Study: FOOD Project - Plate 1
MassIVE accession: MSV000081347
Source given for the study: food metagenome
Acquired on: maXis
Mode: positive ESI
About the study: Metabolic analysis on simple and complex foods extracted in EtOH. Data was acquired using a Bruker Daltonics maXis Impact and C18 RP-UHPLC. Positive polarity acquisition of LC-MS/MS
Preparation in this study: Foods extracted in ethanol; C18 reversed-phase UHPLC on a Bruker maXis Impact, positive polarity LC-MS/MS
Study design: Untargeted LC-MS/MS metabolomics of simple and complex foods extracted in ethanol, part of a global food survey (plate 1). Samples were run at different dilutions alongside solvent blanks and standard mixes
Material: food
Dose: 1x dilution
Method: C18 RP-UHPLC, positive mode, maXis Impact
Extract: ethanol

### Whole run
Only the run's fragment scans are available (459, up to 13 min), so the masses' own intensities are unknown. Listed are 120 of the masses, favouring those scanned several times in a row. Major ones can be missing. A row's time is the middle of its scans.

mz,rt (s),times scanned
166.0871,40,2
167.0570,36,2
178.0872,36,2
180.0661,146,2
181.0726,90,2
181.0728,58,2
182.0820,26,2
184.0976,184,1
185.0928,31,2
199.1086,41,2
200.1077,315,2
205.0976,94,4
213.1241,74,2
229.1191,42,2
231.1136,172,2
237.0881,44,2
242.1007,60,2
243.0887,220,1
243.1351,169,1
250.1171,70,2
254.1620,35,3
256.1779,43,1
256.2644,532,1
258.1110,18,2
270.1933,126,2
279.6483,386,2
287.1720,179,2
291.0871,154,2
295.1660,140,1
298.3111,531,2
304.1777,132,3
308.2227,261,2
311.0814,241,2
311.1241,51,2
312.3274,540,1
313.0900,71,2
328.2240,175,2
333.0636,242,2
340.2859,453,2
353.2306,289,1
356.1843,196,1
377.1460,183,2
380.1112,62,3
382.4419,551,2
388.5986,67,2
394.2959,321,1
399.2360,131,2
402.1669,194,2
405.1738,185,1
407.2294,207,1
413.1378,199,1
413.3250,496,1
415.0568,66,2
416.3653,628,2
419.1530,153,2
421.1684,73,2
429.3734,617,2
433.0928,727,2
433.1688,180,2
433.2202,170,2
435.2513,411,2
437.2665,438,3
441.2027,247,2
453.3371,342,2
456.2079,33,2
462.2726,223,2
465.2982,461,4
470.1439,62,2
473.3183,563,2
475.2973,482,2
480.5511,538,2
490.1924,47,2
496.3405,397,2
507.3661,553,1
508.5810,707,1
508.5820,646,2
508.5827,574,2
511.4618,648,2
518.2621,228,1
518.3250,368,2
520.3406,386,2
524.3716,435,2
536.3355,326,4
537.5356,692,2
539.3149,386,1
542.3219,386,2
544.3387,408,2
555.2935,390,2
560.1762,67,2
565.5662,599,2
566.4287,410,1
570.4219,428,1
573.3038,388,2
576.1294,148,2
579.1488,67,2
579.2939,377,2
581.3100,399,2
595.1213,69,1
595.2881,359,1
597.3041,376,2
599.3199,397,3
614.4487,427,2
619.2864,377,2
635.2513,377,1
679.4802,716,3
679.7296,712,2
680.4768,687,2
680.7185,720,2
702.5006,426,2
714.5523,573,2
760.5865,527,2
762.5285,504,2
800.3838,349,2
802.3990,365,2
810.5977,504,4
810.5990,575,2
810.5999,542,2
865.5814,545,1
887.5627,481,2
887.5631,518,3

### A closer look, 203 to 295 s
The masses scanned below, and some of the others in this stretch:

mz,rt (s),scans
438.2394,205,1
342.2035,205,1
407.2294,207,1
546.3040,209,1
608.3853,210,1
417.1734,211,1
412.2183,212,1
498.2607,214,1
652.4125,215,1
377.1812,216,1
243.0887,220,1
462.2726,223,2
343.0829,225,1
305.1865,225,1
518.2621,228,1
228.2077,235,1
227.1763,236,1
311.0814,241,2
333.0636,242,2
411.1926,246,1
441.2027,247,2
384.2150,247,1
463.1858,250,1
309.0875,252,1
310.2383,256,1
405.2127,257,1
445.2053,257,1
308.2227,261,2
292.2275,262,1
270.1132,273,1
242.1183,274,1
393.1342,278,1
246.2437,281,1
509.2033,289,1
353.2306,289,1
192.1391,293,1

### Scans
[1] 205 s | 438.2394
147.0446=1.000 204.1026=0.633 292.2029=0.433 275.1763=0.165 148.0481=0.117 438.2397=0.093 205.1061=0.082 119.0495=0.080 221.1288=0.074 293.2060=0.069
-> C25H31N3O4, seen as [M+H]+. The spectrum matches Dicoumaroyl Spermidine, O=C(C=Cc1ccc(O)cc1)NCCCCNCCCNC(=O)C=Cc1ccc(O)cc1 (MSI level 2). A positional isomer or stereoisomer could give the same spectrum. Belongs to Benzenoids / Benzene and substituted derivatives.
Fragment ions: m/z 438.2397 precursor; m/z 292.2029 C16H26N3O2+; m/z 275.1763 C16H23N2O2+; m/z 221.1288 C12H17N2O2+ from *NCCCNC(=O)C=Cc1ccc(O)cc1; m/z 204.1026 C12H14NO2+ from *CCCNC(=O)C=Cc1ccc(O)cc1; m/z 147.0446 C9H7O2+ coumaroyl acylium; m/z 119.0495 C8H7O+ from *C=Cc1ccc(O)cc1

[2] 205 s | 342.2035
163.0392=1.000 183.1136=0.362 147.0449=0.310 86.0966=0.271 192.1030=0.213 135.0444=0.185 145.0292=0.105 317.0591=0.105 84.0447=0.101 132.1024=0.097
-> Tentative composition C16H28N3O5+. Another ion of the same compound would help confirm this.
Fragment ions: m/z 192.1030 C11H14NO2+; m/z 183.1136 C9H15N2O2+; m/z 163.0392 C9H7O3+; m/z 147.0449 C9H7O2+; m/z 145.0292 C9H5O2+; m/z 135.0444 C8H7O2+; m/z 132.1024 C6H14NO2+; m/z 86.0966 C5H12N+; m/z 84.0447 C4H6NO+

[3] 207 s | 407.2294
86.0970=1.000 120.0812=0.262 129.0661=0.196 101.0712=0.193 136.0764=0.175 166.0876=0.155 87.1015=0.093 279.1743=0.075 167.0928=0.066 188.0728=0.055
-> Ion C20H31N4O5+, likely [M+H]+ of C20H30N4O5; structure open. Class: Polypeptides.
Possible structures for C20H30N4O5 [M+H]+ (probability): CC(C)CC(NC(=O)C(C)NC(=O)CN)C(=O)NC(Cc1ccccc1)C(=O)O (in silico), p=20%; something else, p=80%
Fragment ions: m/z 166.0876 C9H12NO2+; m/z 136.0764 C8H10NO+; m/z 129.0661 C5H9N2O2+; m/z 120.0812 C8H10N+; m/z 101.0712 C4H9N2O+; m/z 86.0970 C5H12N+

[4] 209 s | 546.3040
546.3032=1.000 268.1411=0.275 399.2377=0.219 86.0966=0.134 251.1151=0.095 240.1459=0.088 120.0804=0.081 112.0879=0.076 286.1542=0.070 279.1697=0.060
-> Ion C26H40N7O6+, likely [M+H]+ of C26H39N7O6; structure open. Class: Polypeptides.
Possible structures for C26H39N7O6 [M+H]+ (probability): CC(C)CC(NC(=O)C(CCCNC(=N)N)NC(=O)C1CCC(=O)N1)C(=O)NC(Cc1ccccc1)C(=O)O (in silico), p=9%; CCC(C)C(NC(=O)C(CCCNC(=N)N)NC(=O)C1CCC(=O)N1)C(=O)NC(Cc1ccccc1)C(=O)O (in silico), p=8%; something else, p=83%
Fragment ions: m/z 546.3032 precursor; m/z 399.2377 C17H31N6O5+; m/z 268.1411 C11H18N5O3+; m/z 251.1151 C11H15N4O3+; m/z 120.0804 C8H10N+; m/z 112.0879 C5H10N3+; m/z 86.0966 C5H12N+

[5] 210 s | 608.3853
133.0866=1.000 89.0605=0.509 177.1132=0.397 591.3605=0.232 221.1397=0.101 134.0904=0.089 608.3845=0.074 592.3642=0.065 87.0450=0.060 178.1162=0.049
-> C26H54O14, [M+NH4]+: HO-PEG13-OH or an isomer (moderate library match). C(COCCOCCOCCOCCOCCOCCOCCO)OCCOCCOCCOCCOCCO.
Fragment ions: m/z 608.3845 precursor; m/z 221.1397 C10H21O5+; m/z 177.1132 C8H17O4+; m/z 133.0866 C6H13O3+; m/z 89.0605 C4H9O2+; m/z 87.0450 C4H7O2+

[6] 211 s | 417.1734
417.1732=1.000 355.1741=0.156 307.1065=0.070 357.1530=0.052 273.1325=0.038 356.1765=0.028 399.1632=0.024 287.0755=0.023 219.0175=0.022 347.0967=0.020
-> Tentatively CCCC(C)OC1OC(COC(=O)CC(C)(O)CC(=O)O)C(O)C(O)C1O or a related isomer (C17H30O10, [M+Na]+).
Fragment ions: m/z 417.1732 precursor; m/z 399.1632 C17H28NaO9+; m/z 357.1530 C15H26NaO8+; m/z 355.1741 C16H28NaO7+; m/z 347.0967 C12H20NaO10+; m/z 287.0755 C10H16NaO8+; m/z 273.1325 C11H22NaO6+

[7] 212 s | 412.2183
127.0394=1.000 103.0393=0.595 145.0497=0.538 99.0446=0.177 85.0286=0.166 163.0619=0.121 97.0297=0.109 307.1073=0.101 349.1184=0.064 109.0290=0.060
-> Elutes with scan 6, and the two masses fit one molecule, C17H30O10, as [M+Na]+ there and [M+NH4]+ here. That would make the ion C17H34NO10+.
Possible structures for C17H30O10 [M+NH4]+ (probability): CCCC(C)OC1OC(COC(=O)CC(C)(O)CC(=O)O)C(O)C(O)C1O, p=24%; CC(C)CCOC1OC(COC(=O)CC(C)(O)CC(=O)O)C(O)C(O)C1O (in silico), p=3%; something else, p=73%
Fragment ions: m/z 163.0619 C6H11O5+; m/z 145.0497 C6H9O4+; m/z 127.0394 C6H7O3+; m/z 109.0290 C6H5O2+; m/z 103.0393 C4H7O3+; m/z 99.0446 C5H7O2+; m/z 97.0297 C5H5O2+; m/z 85.0286 C4H5O2+

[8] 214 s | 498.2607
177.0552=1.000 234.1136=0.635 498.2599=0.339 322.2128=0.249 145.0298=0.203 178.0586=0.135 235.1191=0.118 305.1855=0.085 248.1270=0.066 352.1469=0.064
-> Level 2: Di-feruloyl-spermidine | C27H35N3O6 | [M+H]+ | C(CNCCCCNC(=O)C=Cc1ccc(O)c(OC)c1)CNC(=O)C=Cc1ccc(O)c(OC)c1. Belongs to Benzenoids > Phenols.
Fragment ions: m/z 498.2599 precursor; m/z 322.2128 C17H28N3O3+; m/z 234.1136 C13H16NO3+ from *CCCNC(=O)C=Cc1ccc(O)c(OC)c1; m/z 177.0552 C10H9O3+ feruloyl acylium; m/z 145.0298 C9H5O2+

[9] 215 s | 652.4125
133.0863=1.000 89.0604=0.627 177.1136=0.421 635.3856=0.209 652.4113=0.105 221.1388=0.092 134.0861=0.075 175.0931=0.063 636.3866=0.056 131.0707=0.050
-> Tentative: HO-PEG14-OH (C28H58O15, [M+NH4]+), C(COCCOCCOCCOCCOCCOCCOCCO)OCCOCCOCCOCCOCCOCCO, or a close isomer.
Fragment ions: m/z 652.4113 precursor; m/z 635.3856 C28H59O15+; m/z 221.1388 C10H21O5+; m/z 177.1136 C8H17O4+; m/z 133.0863 C6H13O3+; m/z 131.0707 C6H11O3+; m/z 89.0604 C4H9O2+

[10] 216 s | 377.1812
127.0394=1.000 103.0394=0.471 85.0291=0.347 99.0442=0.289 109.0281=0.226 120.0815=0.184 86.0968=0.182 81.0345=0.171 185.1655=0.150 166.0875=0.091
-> By mass alone: 120.0815 C8H10N+, 103.0394 C4H7O3+, 86.0968 C5H12N+, 85.0291 C4H5O2+, 81.0345 C5H5O+. Commonly read as 120.0815 (phenylalanine immonium), 86.0968 (leucine or isoleucine immonium), though other structures fit. No formula scored well. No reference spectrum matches.

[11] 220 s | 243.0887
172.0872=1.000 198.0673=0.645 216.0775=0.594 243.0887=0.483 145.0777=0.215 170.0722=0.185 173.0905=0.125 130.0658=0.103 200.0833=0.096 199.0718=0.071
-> lumichrome, C12H10N4O2, [M+H]+, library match (level 2). SMILES Cc1cc2nc3[nH]c(=O)[nH]c(=O)c3nc2cc1C. Compound class: Organoheterocyclic compounds > Pteridines and derivatives.
Fragment ions: m/z 243.0887 precursor; m/z 216.0775 C11H10N3O2+; m/z 200.0833 C11H10N3O+; m/z 198.0673 C11H8N3O+; m/z 172.0872 C10H10N3+; m/z 170.0722 C10H8N3+; m/z 145.0777 C9H9N2+; m/z 130.0658 C9H8N+

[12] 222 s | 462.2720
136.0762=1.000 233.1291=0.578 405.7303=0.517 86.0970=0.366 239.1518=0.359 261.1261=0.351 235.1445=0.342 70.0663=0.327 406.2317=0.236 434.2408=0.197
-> Neutral losses: C2H4 to 434.2408. By mass alone: 86.0970 C5H12N+, 70.0663 C4H8N+. Commonly read as 86.0970 (leucine or isoleucine immonium), 70.0663 (proline immonium), though other structures fit. No formula scored well. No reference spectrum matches.

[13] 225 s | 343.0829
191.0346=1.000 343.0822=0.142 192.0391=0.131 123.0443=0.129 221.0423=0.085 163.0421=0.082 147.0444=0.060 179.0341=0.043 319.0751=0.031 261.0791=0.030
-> Ion C18H15O7+, likely [M+H]+ of C18H14O7; structure open. Class: Flavonoids.
Possible structures for C18H14O7 [M+H]+ (probability): O=c1ccc2c(O)cc3c(c2o1)CC(O)C(c1ccc(O)c(O)c1)O3, p=14%; Phyllocoumarin, O=c1ccc2c3c(c(O)cc2o1)CC(O)C(c1ccc(O)c(O)c1)O3, p=10%; something else, p=76%
Fragment ions: m/z 343.0822 precursor; m/z 191.0346 C10H7O4+; m/z 179.0341 C9H7O4+; m/z 147.0444 C9H7O2+; m/z 123.0443 C7H7O2+

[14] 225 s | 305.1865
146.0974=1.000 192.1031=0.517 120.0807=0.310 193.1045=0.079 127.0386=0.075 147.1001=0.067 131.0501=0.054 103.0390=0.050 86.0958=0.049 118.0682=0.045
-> Ion C17H25N2O3+, likely [M+H]+ of C17H24N2O3; structure open. Class: Carboxylic acids and derivatives.
Possible structures for C17H24N2O3 [M+H]+ (probability): CC(NC(Cc1ccccc1)C(=O)O)C(=O)NC1CCCC1 (in silico), p=18%; something else, p=82%
Fragment ions: m/z 192.1031 C11H14NO2+; m/z 146.0974 C10H12N+; m/z 131.0501 C9H7O+; m/z 127.0386 C6H7O3+; m/z 120.0807 C8H10N+; m/z 103.0390 C4H7O3+

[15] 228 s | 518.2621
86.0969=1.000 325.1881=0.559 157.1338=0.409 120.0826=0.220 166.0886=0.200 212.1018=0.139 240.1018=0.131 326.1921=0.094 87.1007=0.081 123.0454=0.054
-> Ion C25H36N5O7+, likely [M+H]+ of C25H35N5O7; structure open. Class: Polypeptides.
Fragment ions: m/z 325.1881 C15H25N4O4+; m/z 157.1338 C8H17N2O+; m/z 123.0454 C7H7O2+; m/z 86.0969 C5H12N+

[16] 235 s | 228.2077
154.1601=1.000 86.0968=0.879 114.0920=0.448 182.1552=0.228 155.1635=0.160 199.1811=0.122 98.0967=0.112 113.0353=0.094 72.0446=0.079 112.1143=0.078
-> Tentative composition C12H26N3O+.
Possible structures for C12H25N3O [M+H]+ (probability): 2-[1-(1-propylpiperidin-3-yl)ethylamino]acetamide, CCCN1CCCC(C(C)NCC(N)=O)C1, p=13%; something else, p=87%
Fragment ions: m/z 199.1811 C11H23N2O+; m/z 182.1552 C11H20NO+; m/z 154.1601 C10H20N+; m/z 114.0920 C6H12NO+; m/z 98.0967 C6H12N+; m/z 86.0968 C5H12N+; m/z 72.0446 C3H6NO+

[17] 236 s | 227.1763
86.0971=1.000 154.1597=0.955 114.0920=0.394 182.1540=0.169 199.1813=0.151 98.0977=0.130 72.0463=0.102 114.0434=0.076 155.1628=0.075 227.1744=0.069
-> Ion formula C12H23N2O2+; adduct and structure open. Class: Carboxylic acids and derivatives.
Fragment ions: m/z 227.1744 precursor; m/z 199.1813 C11H23N2O+; m/z 182.1540 C11H20NO+; m/z 154.1597 C10H20N+; m/z 114.0920 C6H12NO+; m/z 98.0977 C6H12N+; m/z 86.0971 C5H12N+

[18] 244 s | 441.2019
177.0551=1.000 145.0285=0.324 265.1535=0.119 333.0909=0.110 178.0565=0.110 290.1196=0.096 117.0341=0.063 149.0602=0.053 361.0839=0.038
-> Level 3: C24H28N2O6 | [M+H]+ | Diferuloyl putrescine or isomer | COc1cc(C=CC(=O)NCCCCNC(=O)C=Cc2ccc(O)c(OC)c2)ccc1O. Belongs to Phenols.
Fragment ions: m/z 177.0551 C10H9O3+; m/z 149.0602 C9H9O2+; m/z 145.0285 C9H5O2+; m/z 117.0341 C8H5O+

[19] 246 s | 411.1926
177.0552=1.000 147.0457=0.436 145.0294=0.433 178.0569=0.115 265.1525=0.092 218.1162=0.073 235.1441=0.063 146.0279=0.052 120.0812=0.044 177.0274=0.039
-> Likely COc1cc(C=CC(=O)NCCCCNC(=O)C=Cc2ccc(O)cc2)ccc1O (C23H26N2O5, [M+H]+). Class: Cinnamic acids and derivatives.
Possible structures for C23H26N2O5 [M+H]+ (probability): COc1cc(C=CC(=O)NCCCCNC(=O)C=Cc2ccc(O)cc2)ccc1O, p=71%; Coumaroyl feruloylputrescine, COc1cc(C=CC(=O)N(CCCCN)C(=O)C=Cc2ccc(O)cc2)ccc1O, p=4%; something else, p=25%
Fragment ions: m/z 235.1441 C13H19N2O2+ from *NCCCCNC(=O)C=Cc1ccc(O)cc1; m/z 177.0552 C10H9O3+ feruloyl acylium; m/z 147.0457 C9H7O2+ coumaroyl acylium; m/z 145.0294 C9H5O2+; m/z 120.0812 C8H10N+

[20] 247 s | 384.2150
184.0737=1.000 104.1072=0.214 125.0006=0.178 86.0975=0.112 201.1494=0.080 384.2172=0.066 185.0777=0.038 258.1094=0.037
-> A weak lead: LPC 8:0, C16H34NO7P, [M+H]+.
Fragment ions: m/z 384.2172 precursor; m/z 201.1494 C11H21O3+; m/z 184.0737 C5H15NO4P+; m/z 125.0006 C2H6O4P+; m/z 104.1072 C5H14NO+; m/z 86.0975 C5H12N+

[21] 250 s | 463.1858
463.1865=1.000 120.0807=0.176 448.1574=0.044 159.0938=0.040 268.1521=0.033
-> Appears at about the same time as scan 18, and together they fit one molecule, C24H28N2O6, as [M+H]+ there and [M+Na]+ here. Likely Diferuloyl putrescine, COc1cc(C=CC(=O)NCCCCNC(=O)C=Cc2ccc(O)c(OC)c2)ccc1O (C24H28N2O6, [M+Na]+). Class: Cinnamic acids and derivatives. Another ion of the same compound would help confirm this.
Fragment ions: m/z 463.1865 precursor; m/z 120.0807 C8H10N+

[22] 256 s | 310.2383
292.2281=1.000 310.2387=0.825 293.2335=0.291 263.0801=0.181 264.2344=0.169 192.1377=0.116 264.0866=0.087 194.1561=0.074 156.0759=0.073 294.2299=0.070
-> Tentative composition C18H32NO3+. This spectrum alone may not be enough to confirm it.
Fragment ions: m/z 310.2387 precursor; m/z 292.2281 C18H30NO2+; m/z 264.2344 C17H30NO+; m/z 194.1561 C12H20NO+

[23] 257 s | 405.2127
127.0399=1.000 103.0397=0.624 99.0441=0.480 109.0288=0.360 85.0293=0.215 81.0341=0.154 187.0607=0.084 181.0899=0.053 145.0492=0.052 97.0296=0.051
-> Tentative composition C19H33O9+.
Fragment ions: m/z 187.0607 C8H11O5+; m/z 145.0492 C6H9O4+; m/z 127.0399 C6H7O3+; m/z 109.0288 C6H5O2+; m/z 103.0397 C4H7O3+; m/z 99.0441 C5H7O2+; m/z 97.0296 C5H5O2+; m/z 85.0293 C4H5O2+; m/z 81.0341 C5H5O+

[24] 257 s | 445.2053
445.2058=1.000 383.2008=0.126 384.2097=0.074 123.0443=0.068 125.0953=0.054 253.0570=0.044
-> Ion formula C19H34NaO10+; adduct and structure open. A better scan would help confirm this.

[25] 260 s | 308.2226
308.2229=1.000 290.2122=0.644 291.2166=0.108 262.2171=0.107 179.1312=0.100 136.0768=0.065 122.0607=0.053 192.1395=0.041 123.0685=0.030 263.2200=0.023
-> Ion C18H30NO3+, likely [M+H]+ of C18H29NO3; structure open. Class: Pyridines and derivatives.
Fragment ions: m/z 308.2229 precursor; m/z 290.2122 C18H28NO2+; m/z 262.2171 C17H28NO+; m/z 192.1395 C12H18NO+; m/z 179.1312 C11H17NO+•; m/z 136.0768 C8H10NO+; m/z 122.0607 C7H8NO+

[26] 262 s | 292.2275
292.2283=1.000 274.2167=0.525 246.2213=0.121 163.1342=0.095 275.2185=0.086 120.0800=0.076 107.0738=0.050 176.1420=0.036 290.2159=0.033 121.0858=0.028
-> Neutral losses: H2O to 274.2167, CH2O2 to 246.2213. Candidate ion formulas, none certain: C18H30NO2+, score 0.96. The first would be C18H29NO2 as [M+H]+. Assuming C18H30NO2+: fragments: 274.2167 C18H28NO+, 246.2213 C17H28N+. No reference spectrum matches.

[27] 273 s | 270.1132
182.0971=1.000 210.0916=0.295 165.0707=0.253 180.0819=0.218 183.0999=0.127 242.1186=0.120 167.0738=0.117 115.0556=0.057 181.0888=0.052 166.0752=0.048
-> Ion C16H16NO3+, likely [M+H]+ of C16H15NO3; structure open.
Fragment ions: m/z 242.1186 C15H16NO2+; m/z 210.0916 C14H12NO+; m/z 182.0971 C13H12N+; m/z 180.0819 C13H10N+; m/z 167.0738 C12H9N+•; m/z 165.0707 C13H9+; m/z 115.0556 C9H7+

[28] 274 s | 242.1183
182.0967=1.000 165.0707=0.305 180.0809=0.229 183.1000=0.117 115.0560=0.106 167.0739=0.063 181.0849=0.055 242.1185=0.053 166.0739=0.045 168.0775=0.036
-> Ion C15H16NO2+, likely [M+H]+ of C15H15NO2; structure open.
Fragment ions: m/z 242.1185 precursor; m/z 182.0967 C13H12N+; m/z 180.0809 C13H10N+; m/z 165.0707 C13H9+

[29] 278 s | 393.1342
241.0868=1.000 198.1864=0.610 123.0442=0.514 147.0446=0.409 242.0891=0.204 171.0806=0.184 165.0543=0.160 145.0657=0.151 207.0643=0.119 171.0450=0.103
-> Ion C23H21O6+, likely [M+H]+ of C23H20O6; structure open.
Possible structures for C23H20O6 [M+H]+ (probability): Oc1ccc(C2Oc3c(C=Cc4ccccc4)c(O)cc(O)c3CC2O)cc1O (in silico), p=17%; something else, p=83%
Fragment ions: m/z 241.0868 C15H13O3+; m/z 171.0806 C12H11O+; m/z 171.0450 C11H7O2+; m/z 147.0446 C9H7O2+; m/z 145.0657 C10H9O+; m/z 123.0442 C7H7O2+

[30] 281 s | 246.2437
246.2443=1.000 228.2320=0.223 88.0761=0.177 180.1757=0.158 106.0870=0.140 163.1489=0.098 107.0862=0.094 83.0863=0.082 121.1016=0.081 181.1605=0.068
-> Ion formula C14H32NO2+; adduct and structure open.
Fragment ions: m/z 246.2443 precursor; m/z 228.2320 C14H30NO+; m/z 180.1757 C12H22N+; m/z 121.1016 C9H13+; m/z 107.0862 C8H11+; m/z 83.0863 C6H11+

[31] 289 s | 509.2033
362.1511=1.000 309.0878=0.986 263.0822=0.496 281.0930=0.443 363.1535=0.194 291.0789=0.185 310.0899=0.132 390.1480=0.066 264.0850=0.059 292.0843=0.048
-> Ion C26H29N4O7+, likely [M+H]+ of C26H28N4O7; structure open.
Possible structures for C26H28N4O7 [M+H]+ (probability): CC(C)C(NC(=O)CN1C(=O)c2ccccc2N2C(=O)c3ccccc3C12)C(=O)NC(C(=O)O)C(C)O (in silico), p=11%; CC(C)C(NC(=O)c1cc2c([nH]c3ccccc32)c(-c2ccc(CO)o2)n1)C(=O)NC(C(=O)O)C(C)O (in silico), p=3%; something else, p=86%
Fragment ions: m/z 362.1511 C21H20N3O3+; m/z 309.0878 C17H13N2O4+; m/z 291.0789 C17H11N2O3+; m/z 281.0930 C16H13N2O3+; m/z 263.0822 C16H11N2O2+

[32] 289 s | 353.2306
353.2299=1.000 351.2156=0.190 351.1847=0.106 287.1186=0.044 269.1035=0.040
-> Tentative composition C18H34NaO5+.

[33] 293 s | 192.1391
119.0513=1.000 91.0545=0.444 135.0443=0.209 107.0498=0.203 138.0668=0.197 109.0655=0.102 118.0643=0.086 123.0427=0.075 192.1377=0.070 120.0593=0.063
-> Tentative composition C12H18NO+. This spectrum alone may not be enough to confirm it. Some main peaks are unassigned, so the spectrum may be mixed.

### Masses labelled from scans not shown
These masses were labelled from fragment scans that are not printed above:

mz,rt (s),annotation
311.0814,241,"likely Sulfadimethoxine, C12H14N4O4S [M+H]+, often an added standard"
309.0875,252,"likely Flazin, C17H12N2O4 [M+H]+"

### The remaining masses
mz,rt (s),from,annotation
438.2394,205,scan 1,"putatively Dicoumaroyl Spermidine, C25H31N3O4 [M+H]+"
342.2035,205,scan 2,tentatively C16H28N3O5+
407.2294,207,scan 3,probably C20H30N4O5 [M+H]+
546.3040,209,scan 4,probably C26H39N7O6 [M+H]+
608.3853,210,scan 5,"tentatively HO-PEG13-OH or an isomer, C26H54O14 [M+NH4]+, usually a lab contaminant"
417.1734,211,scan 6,"tentatively CCCC(C)OC1OC(COC(=O)CC(C)(O)CC(=O)O)C(O)C(O)C1O or an isomer, C17H30O10 [M+Na]+"
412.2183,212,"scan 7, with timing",probably [M+NH4]+ of the molecule that gives 417.1734 (C17H30O10)
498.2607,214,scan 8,"putatively Di-feruloyl-spermidine, C27H35N3O6 [M+H]+"
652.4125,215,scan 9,"tentatively HO-PEG14-OH or an isomer, C28H58O15 [M+NH4]+, usually a lab contaminant"
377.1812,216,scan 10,unknown
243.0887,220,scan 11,"putatively lumichrome, C12H10N4O2 [M+H]+"
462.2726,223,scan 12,unknown
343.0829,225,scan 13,probably C18H14O7 [M+H]+
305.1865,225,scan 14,probably C17H24N2O3 [M+H]+
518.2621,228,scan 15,probably C25H35N5O7 [M+H]+
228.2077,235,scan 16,tentatively C12H26N3O+
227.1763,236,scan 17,C12H23N2O2+
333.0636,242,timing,"probably [M+Na]+ of the molecule that gives 311.0814 (likely Sulfadimethoxine), often an added standard"
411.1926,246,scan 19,"likely COc1cc(C=CC(=O)NCCCCNC(=O)C=Cc2ccc(O)cc2)ccc1O, C23H26N2O5 [M+H]+"
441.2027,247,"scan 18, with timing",probably [M+H]+ of the molecule that gives 463.1858 (likely Diferuloyl putrescine)
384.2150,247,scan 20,"tentatively LPC 8:0, C16H34NO7P [M+H]+"
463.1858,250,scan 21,"likely Diferuloyl putrescine, C24H28N2O6 [M+Na]+"
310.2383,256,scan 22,tentatively C18H32NO3+
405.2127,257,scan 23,tentatively C19H33O9+
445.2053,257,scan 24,probably C19H34NaO10+
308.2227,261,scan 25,probably C18H29NO3 [M+H]+
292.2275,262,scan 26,unknown
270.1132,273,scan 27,probably C16H15NO3 [M+H]+
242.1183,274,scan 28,probably C15H15NO2 [M+H]+
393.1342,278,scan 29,probably C23H20O6 [M+H]+
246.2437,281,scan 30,C14H32NO2+
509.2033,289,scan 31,probably C26H28N4O7 [M+H]+
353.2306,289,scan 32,tentatively C18H34NaO5+
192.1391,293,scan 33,tentatively C12H18NO+ (the spectrum may be mixed)

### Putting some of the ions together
- At 211 s, 2 masses probably come from one molecule, tentatively CCCC(C)OC1OC(COC(=O)CC(C)(O)CC(=O)O)C(O)C(O)C1O or an isomer (C17H30O10): 417.1734 [M+Na]+ and 412.2183 [M+NH4]+.
- At 241 s, 2 masses probably come from one molecule, likely Sulfadimethoxine (C12H14N4O4S), often an added standard: 311.0814 [M+H]+ and 333.0636 [M+Na]+.
- At 250 s, 2 masses probably come from one molecule, likely Diferuloyl putrescine (C24H28N2O6): 463.1858 [M+Na]+ and 441.2027 [M+H]+.